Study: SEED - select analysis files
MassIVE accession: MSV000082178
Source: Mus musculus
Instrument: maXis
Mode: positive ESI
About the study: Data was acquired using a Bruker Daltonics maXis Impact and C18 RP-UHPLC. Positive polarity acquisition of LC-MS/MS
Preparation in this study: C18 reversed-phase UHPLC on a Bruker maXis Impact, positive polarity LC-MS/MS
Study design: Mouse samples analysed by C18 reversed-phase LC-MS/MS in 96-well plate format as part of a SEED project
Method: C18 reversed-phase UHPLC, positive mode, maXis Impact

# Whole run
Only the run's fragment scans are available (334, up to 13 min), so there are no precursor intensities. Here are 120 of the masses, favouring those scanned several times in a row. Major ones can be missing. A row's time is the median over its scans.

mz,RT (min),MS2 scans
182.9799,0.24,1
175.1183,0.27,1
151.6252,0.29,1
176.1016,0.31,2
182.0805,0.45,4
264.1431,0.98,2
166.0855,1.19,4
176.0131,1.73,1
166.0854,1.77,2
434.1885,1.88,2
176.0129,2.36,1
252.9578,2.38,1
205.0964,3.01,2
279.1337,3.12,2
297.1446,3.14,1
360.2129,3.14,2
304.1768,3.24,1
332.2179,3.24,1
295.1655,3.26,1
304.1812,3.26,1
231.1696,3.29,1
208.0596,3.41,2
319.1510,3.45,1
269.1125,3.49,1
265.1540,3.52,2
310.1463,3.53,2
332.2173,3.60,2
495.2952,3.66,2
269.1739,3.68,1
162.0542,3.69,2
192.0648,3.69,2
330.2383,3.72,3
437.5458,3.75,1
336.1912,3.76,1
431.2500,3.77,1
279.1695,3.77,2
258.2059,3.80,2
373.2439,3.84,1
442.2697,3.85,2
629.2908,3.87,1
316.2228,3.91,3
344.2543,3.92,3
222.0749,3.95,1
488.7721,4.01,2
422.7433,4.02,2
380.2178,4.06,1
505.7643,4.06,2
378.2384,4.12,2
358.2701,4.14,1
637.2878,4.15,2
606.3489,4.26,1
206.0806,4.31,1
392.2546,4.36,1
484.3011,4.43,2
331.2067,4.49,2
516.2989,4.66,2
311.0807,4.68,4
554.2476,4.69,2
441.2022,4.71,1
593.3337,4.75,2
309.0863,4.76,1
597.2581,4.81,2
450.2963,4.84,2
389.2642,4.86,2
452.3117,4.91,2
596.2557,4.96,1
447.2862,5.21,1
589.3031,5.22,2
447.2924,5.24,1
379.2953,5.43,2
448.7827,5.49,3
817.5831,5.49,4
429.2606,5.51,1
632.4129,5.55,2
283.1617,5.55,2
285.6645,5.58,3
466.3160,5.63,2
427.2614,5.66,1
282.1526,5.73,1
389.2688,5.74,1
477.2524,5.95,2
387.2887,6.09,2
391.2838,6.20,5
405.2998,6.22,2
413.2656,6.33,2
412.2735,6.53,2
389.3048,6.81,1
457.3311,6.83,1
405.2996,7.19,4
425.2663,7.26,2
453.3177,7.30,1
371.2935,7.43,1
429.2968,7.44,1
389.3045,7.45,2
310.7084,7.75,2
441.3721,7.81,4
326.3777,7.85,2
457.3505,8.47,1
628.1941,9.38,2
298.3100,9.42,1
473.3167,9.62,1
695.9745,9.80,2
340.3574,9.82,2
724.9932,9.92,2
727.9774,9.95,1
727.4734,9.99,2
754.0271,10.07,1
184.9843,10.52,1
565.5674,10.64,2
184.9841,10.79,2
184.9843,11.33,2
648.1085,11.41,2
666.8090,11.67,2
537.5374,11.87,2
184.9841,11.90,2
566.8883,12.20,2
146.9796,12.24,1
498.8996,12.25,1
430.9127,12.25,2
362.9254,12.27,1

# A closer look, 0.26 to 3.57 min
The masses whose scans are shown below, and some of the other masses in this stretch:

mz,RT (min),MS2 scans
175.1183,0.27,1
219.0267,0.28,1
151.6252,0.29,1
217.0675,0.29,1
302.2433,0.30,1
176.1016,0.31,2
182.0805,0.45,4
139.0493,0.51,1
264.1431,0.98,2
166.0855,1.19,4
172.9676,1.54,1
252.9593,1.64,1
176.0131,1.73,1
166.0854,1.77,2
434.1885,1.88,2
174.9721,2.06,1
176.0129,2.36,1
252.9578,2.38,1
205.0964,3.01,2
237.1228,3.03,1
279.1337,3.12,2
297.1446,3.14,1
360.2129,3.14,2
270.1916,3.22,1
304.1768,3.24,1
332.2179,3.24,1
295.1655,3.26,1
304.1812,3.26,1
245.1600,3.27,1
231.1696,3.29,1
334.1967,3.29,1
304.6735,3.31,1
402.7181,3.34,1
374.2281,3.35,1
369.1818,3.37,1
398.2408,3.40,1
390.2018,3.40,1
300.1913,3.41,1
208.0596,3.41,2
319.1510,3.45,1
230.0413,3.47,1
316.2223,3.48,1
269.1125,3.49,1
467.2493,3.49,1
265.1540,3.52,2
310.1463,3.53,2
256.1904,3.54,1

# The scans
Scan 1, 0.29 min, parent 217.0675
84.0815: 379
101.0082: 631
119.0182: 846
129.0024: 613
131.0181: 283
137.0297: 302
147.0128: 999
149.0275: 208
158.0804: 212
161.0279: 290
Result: Not annotated.

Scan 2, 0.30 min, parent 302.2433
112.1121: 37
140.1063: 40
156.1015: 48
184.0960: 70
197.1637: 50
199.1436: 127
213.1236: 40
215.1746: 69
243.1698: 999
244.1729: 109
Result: Peaks explained: 243.1698 C12H23N2O3+, 215.1746 C11H23N2O2+, 199.1436 C10H19N2O2+, 197.1637 C11H21N2O+, 156.1015 C8H14NO2+. Tentative composition C15H32N3O3+.

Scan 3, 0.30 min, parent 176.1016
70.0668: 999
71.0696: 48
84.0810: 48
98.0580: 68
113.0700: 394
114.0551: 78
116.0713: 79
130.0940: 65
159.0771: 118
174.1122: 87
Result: Tentative composition C6H14N3O3+. The call may need more than this one scan. Much of the strong signal is not assigned to this ion.

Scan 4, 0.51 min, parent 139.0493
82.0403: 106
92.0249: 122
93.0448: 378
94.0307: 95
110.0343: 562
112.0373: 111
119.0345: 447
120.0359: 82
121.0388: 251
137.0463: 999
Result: Assigned product ions: 121.0388 C6H5N2O+, 93.0448 C5H5N2+. [M+H]+ of C6H6N2O2, probably Urocanic acid, O=C(O)C=Cc1cnc[nH]1. Much of the strong signal is not assigned to this ion.

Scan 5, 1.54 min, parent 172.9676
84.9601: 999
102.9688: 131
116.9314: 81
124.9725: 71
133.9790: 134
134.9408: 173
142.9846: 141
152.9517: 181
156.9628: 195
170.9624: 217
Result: Reads as inorganic or metal-containing ion.

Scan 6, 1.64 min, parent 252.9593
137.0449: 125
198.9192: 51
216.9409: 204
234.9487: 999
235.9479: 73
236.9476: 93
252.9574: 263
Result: Reads as inorganic or metal-containing ion.

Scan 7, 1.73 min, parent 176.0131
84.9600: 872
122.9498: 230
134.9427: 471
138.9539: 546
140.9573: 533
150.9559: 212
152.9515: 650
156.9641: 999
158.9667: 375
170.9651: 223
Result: Reads as inorganic or metal-containing ion.

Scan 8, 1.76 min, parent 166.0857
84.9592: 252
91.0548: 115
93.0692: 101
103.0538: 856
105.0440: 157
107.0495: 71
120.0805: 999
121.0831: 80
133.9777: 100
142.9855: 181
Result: Peaks explained: 120.0805 C8H10N+, 107.0495 C7H7O+, 103.0538 C8H7+, 93.0692 C7H9+. Tentatively Phenylalanine, NC(Cc1ccccc1)C(=O)O (C9H11NO2, [M+H]+).
Structure candidates for C9H11NO2 [M+H]+, most likely first: Phenylalanine, NC(Cc1ccccc1)C(=O)O (0.59) | something else (0.41)

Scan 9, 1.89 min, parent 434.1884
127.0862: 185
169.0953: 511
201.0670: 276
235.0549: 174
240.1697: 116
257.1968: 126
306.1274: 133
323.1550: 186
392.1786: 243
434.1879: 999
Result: Assigned ions: 323.1550 C12H27N4O2S2+, 127.0862 C6H11N2O+. Ion C17H32N5O4S2+, likely [M+H]+ of C17H31N5O4S2; structure open.

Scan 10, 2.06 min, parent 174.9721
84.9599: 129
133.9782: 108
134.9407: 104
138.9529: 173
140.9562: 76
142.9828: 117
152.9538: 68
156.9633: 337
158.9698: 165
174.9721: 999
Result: Reads as inorganic or metal-containing ion.

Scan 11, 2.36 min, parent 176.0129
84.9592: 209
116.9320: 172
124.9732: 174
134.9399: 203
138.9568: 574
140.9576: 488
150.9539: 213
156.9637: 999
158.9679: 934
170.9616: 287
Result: Reads as inorganic or metal-containing ion.

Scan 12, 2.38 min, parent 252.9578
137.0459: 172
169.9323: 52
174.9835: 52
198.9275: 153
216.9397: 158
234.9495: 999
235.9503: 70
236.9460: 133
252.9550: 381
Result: Reads as inorganic or metal-containing ion.

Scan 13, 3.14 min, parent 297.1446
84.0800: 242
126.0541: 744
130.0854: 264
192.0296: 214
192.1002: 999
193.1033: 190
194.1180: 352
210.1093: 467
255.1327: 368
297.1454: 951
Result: Losses from the precursor: C2H2O to 255.1327. Fragments with one fitting formula: 84.0800 C5H10N+. Commonly read as 84.0800 (lysine or pipecolate immonium), though other structures fit.

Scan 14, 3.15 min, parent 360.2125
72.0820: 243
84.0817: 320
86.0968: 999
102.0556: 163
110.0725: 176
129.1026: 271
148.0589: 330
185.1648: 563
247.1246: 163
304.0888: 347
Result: Tentatively Leu-Val-Glu, CC(C)CC(N)C(=O)NC(C(=O)NC(CCC(=O)O)C(=O)O)C(C)C or a related isomer (C16H29N3O6, [M+H]+).
Structure candidates for C16H29N3O6 [M+H]+, most likely first: Leu-Val-Glu, CC(C)CC(N)C(=O)NC(C(=O)NC(CCC(=O)O)C(=O)O)C(C)C (0.08) | Ile-Val-Glu, CCC(C)C(N)C(=O)NC(C(=O)NC(CCC(=O)O)C(=O)O)C(C)C (0.06) | something else (0.86)

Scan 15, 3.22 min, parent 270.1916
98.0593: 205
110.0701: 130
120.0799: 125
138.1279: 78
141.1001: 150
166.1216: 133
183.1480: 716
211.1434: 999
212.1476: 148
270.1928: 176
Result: Peaks explained: 211.1434 C11H19N2O2+, 183.1480 C10H19N2O+, 98.0593 C5H8NO+. Ion C12H24N5O2+, likely [M+H]+ of C12H23N5O2; structure open.
Structure candidates for C12H23N5O2 [M+H]+, most likely first: cyclo(L-Leu-Arg), CC(C)CC1NC(=O)C(CCCNC(=N)N)NC1=O (0.40) | CCC(C)C1NC(=O)C(CCCNC(=N)N)NC1=O (in silico) (0.04) | something else (0.56)

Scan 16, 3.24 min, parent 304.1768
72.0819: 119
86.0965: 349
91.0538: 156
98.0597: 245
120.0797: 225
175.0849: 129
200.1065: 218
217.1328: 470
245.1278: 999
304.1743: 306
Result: Fragments: 245.1278 C14H17N2O2+, 217.1328 C13H17N2O+. [M+H]+ of C15H21N5O2; probably N=C(N)NCCCC1NC(=O)C(Cc2ccccc2)NC1=O or a near isomer.

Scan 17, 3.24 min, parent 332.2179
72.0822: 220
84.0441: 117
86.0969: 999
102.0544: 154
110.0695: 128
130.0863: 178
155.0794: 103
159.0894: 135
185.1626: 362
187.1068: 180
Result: Assigned product ions: 187.1068 C8H15N2O3+, 86.0969 C5H12N+. Tentative composition C15H30N3O5+.
Structure candidates for C15H29N3O5 [M+H]+, most likely first: Val-Ile-Thr, CCC(C)C(NC(=O)C(N)C(C)C)C(=O)NC(C(=O)O)C(C)O (0.04) | Ile-Ser-Ile, CCC(C)C(N)C(=O)NC(CO)C(=O)NC(C(=O)O)C(C)CC (0.04) | CC(C)CC(N)C(=O)NC(C(=O)NC(CCO)C(=O)O)C(C)C (in silico) (0.04) | Leu-Val-Thr, CC(C)CC(N)C(=O)NC(C(=O)NC(C(=O)O)C(C)O)C(C)C (0.03) | Marimastat, CNC(=O)C(NC(=O)C(CC(C)C)C(O)C(=O)NO)C(C)(C)C (0.03) | something else (0.82)

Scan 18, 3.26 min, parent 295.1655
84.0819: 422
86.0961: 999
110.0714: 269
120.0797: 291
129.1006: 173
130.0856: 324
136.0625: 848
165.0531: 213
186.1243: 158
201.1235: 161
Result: Ion C15H23N2O4+, likely [M+H]+ of C15H22N2O4; structure open. A better scan would help confirm this.
Structure candidates for C15H22N2O4 [M+H]+, most likely first: H-Leu-Tyr-OH, CC(C)CC(N)C(=O)NC(Cc1ccc(O)cc1)C(=O)O (0.12) | Ile-Tyr, CCC(C)C(N)C(=O)NC(Cc1ccc(O)cc1)C(=O)O (0.07) | 2-(6-aminohexanoylamino)-3-(4-hydroxyphenyl)propanoic acid, NCCCCCC(=O)NC(Cc1ccc(O)cc1)C(=O)O (0.04) | something else (0.77)

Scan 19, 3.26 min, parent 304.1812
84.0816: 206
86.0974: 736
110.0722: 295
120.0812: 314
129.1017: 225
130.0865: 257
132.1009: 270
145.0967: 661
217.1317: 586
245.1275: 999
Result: Fragments with one fitting formula: 145.0967 C6H13N2O2+, 120.0812 C8H10N+. Commonly read as 120.0812 (phenylalanine immonium), though other structures fit.

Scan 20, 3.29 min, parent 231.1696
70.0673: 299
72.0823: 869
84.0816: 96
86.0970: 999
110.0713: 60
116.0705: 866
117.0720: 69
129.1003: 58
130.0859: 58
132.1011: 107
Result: Tentatively H-Ile-Val-OH, CCC(C)C(N)C(=O)NC(C(=O)O)C(C)C or a related isomer (C11H22N2O3, [M+H]+). Class: Carboxylic acids and derivatives. A better scan would help confirm this.
Structure candidates for C11H22N2O3 [M+H]+, most likely first: H-Ile-Val-OH, CCC(C)C(N)C(=O)NC(C(=O)O)C(C)C (0.10) | Leucylvaline, CC(C)CC(N)C(=O)NC(C(=O)O)C(C)C (0.08) | something else (0.82)

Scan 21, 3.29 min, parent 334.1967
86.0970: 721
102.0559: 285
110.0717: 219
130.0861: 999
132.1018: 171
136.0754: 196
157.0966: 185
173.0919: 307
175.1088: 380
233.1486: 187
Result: Fragments with one fitting formula: 157.0966 C7H13N2O2+, 136.0754 C8H10NO+, 132.1018 C6H14NO2+, 130.0861 C6H12NO2+. Commonly read as 136.0754 (tyrosine immonium), though other structures fit.

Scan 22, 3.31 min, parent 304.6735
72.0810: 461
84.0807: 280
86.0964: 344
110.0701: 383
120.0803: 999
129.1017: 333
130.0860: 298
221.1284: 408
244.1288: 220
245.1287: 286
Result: Fragments with one fitting formula: 86.0964 C5H12N+, 84.0807 C5H10N+, 72.0810 C4H10N+. Commonly read as 86.0964 (leucine or isoleucine immonium), 84.0807 (lysine or pipecolate immonium), though other structures fit.

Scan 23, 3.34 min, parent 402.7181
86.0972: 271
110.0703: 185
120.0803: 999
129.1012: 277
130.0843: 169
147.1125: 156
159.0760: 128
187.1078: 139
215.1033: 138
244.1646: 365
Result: Fragments with one fitting formula: 120.0803 C8H10N+, 110.0703 C5H8N3+. Commonly read as 120.0803 (phenylalanine immonium), 110.0703 (histidine immonium), though other structures fit.

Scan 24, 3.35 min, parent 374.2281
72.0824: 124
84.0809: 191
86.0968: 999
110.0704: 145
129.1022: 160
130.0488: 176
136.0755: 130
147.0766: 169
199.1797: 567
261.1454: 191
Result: Fragments: 199.1797 C11H23N2O+, 130.0488 C5H8NO3+, 86.0968 C5H12N+, 84.0809 C5H10N+. Tentative composition C17H32N3O6+.

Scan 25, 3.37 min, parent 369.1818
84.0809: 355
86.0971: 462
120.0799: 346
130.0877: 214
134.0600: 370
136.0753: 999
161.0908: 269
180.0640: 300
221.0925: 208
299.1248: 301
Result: Fragments with one fitting formula: 161.0908 C6H13N2O3+, 136.0753 C8H10NO+, 120.0799 C8H10N+, 84.0809 C5H10N+. Commonly read as 136.0753 (tyrosine immonium), 120.0799 (phenylalanine immonium), 84.0809 (lysine or pipecolate immonium), though other structures fit.

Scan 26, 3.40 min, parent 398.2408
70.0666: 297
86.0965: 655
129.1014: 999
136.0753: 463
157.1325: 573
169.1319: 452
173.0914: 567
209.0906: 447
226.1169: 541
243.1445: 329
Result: Fragments with one fitting formula: 136.0753 C8H10NO+, 86.0965 C5H12N+. Commonly read as 136.0753 (tyrosine immonium), 86.0965 (leucine or isoleucine immonium), though other structures fit.

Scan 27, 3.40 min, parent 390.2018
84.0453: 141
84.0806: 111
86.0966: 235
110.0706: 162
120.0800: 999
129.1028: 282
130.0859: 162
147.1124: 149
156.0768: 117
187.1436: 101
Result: Candidate ion formulas, none certain: C20H28N3O5+, score 0.19. Fragments with one fitting formula: 130.0859 C6H12NO2+, 120.0800 C8H10N+, 110.0706 C5H8N3+, 86.0966 C5H12N+, 84.0806 C5H10N+. Commonly read as 120.0800 (phenylalanine immonium), 110.0706 (histidine immonium), 86.0966 (leucine or isoleucine immonium), though other structures fit.

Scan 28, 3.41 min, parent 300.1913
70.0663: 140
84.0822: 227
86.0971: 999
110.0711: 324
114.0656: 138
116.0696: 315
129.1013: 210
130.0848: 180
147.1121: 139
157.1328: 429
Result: Assigned ions: 157.1328 C8H17N2O+, 110.0711 C5H8N3+. Ion C14H26N3O4+, likely [M+H]+ of C14H25N3O4; structure open.

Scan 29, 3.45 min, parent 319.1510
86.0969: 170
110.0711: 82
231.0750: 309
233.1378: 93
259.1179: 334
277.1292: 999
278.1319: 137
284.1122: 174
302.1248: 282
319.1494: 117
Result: Losses from the precursor: NH3 to 302.1248, H2O + NH3 to 284.1122. Fragments with one fitting formula: 86.0969 C5H12N+. Commonly read as 86.0969 (leucine or isoleucine immonium), though other structures fit.

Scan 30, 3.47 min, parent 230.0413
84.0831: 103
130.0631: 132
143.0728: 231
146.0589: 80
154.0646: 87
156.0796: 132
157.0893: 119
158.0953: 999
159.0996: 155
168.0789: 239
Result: Composition C10H9NNaO4+; not identified further. Another ion of the same compound would help confirm this. Much of the strong signal is not assigned to this ion.

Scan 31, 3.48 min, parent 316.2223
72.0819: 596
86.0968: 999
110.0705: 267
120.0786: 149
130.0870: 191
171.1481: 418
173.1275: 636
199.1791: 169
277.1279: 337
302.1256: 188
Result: Fragment formulas: 199.1791 C11H23N2O+, 173.1275 C8H17N2O2+, 171.1481 C9H19N2O+, 110.0705 C5H8N3+, 86.0968 C5H12N+. Ion C15H30N3O4+, likely [M+H]+ of C15H29N3O4; structure open.

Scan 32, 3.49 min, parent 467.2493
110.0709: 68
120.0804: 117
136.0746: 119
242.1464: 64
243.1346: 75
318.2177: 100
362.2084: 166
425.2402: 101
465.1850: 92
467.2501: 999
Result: Ion C22H35N4O7+, likely [M+H]+ of C22H34N4O7; structure open. Class: Carboxylic acids and derivatives. A better scan would help confirm this.
Structure candidates for C22H34N4O7 [M+H]+, most likely first: CC(=O)NC(CCCCN=c1ccn(CCCCC(NC(C)=O)C(=O)O)c(C)c1O)C(=O)O (0.22) | something else (0.78)

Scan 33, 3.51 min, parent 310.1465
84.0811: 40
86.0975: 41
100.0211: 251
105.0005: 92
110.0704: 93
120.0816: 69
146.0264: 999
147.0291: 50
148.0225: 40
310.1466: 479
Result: Candidate ion formulas, none certain: C16H24NO3S+, score 0.80. Top candidate: [M+H]+ of C16H23NO3S. Under C16H24NO3S+: assigned product ions: 146.0264 C5H8NO2S+, 105.0005 C3H5O2S+, 100.0211 C4H6NS+, 84.0811 C5H10N+.

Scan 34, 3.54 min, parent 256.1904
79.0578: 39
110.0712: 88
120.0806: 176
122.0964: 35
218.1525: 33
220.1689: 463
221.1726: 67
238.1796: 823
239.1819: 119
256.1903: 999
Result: Fragments: 238.1796 C14H24NO2+, 220.1689 C14H22NO+, 122.0964 C8H12N+, 120.0806 C8H10N+. Ion C14H26NO3+, likely [M+H]+ of C14H25NO3; structure open.

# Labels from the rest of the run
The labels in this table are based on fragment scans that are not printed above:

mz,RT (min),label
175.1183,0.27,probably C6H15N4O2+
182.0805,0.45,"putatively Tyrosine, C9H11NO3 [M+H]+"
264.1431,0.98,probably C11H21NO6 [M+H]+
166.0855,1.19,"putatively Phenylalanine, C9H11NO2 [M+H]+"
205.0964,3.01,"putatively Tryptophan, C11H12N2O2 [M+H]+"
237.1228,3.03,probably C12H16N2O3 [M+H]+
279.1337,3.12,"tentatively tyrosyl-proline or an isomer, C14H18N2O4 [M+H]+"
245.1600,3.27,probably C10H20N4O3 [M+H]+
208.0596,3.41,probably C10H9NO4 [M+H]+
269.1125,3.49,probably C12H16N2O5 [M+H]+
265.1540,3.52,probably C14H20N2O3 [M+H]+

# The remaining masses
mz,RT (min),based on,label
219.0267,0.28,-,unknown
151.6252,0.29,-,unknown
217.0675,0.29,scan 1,unknown
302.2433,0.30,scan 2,tentatively C15H32N3O3+
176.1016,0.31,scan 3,tentatively C6H14N3O3+ (the spectrum may be mixed)
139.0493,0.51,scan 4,"likely Urocanic acid, C6H6N2O2 [M+H]+ (the spectrum may be mixed)"
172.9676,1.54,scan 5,probably an inorganic or metal-containing ion
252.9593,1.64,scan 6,probably an inorganic or metal-containing ion
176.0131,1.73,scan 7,probably an inorganic or metal-containing ion
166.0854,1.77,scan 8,"tentatively Phenylalanine, C9H11NO2 [M+H]+"
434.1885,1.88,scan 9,probably C17H31N5O4S2 [M+H]+
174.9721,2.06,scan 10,probably an inorganic or metal-containing ion
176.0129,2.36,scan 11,probably an inorganic or metal-containing ion
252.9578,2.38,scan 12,probably an inorganic or metal-containing ion
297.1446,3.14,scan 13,unknown
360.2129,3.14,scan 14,"tentatively Leu-Val-Glu or an isomer, C16H29N3O6 [M+H]+"
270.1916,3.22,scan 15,probably C12H23N5O2 [M+H]+
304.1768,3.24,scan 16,"likely N=C(N)NCCCC1NC(=O)C(Cc2ccccc2)NC1=O or an isomer, C15H21N5O2 [M+H]+"
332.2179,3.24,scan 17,tentatively C15H30N3O5+
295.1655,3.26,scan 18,probably C15H22N2O4 [M+H]+
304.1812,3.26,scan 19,unknown
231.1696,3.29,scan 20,"tentatively H-Ile-Val-OH or an isomer, C11H22N2O3 [M+H]+"
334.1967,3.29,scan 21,unknown
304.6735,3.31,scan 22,unknown
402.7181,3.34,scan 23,unknown
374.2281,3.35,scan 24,tentatively C17H32N3O6+
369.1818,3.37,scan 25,unknown
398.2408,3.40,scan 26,unknown
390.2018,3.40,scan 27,unknown
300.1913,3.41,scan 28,probably C14H25N3O4 [M+H]+
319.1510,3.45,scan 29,unknown
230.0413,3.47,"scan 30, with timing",probably [M+Na]+ of the molecule that gives 208.0596 (C10H9NO4)
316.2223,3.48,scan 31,probably C15H29N3O4 [M+H]+
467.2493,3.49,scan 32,probably C22H34N4O7 [M+H]+
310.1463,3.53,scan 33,unknown
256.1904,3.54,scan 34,probably C14H25NO3 [M+H]+

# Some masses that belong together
- At 3.41 min, 2 masses probably come from one molecule, C10H9NO4: 208.0596 [M+H]+ and 230.0413 [M+Na]+.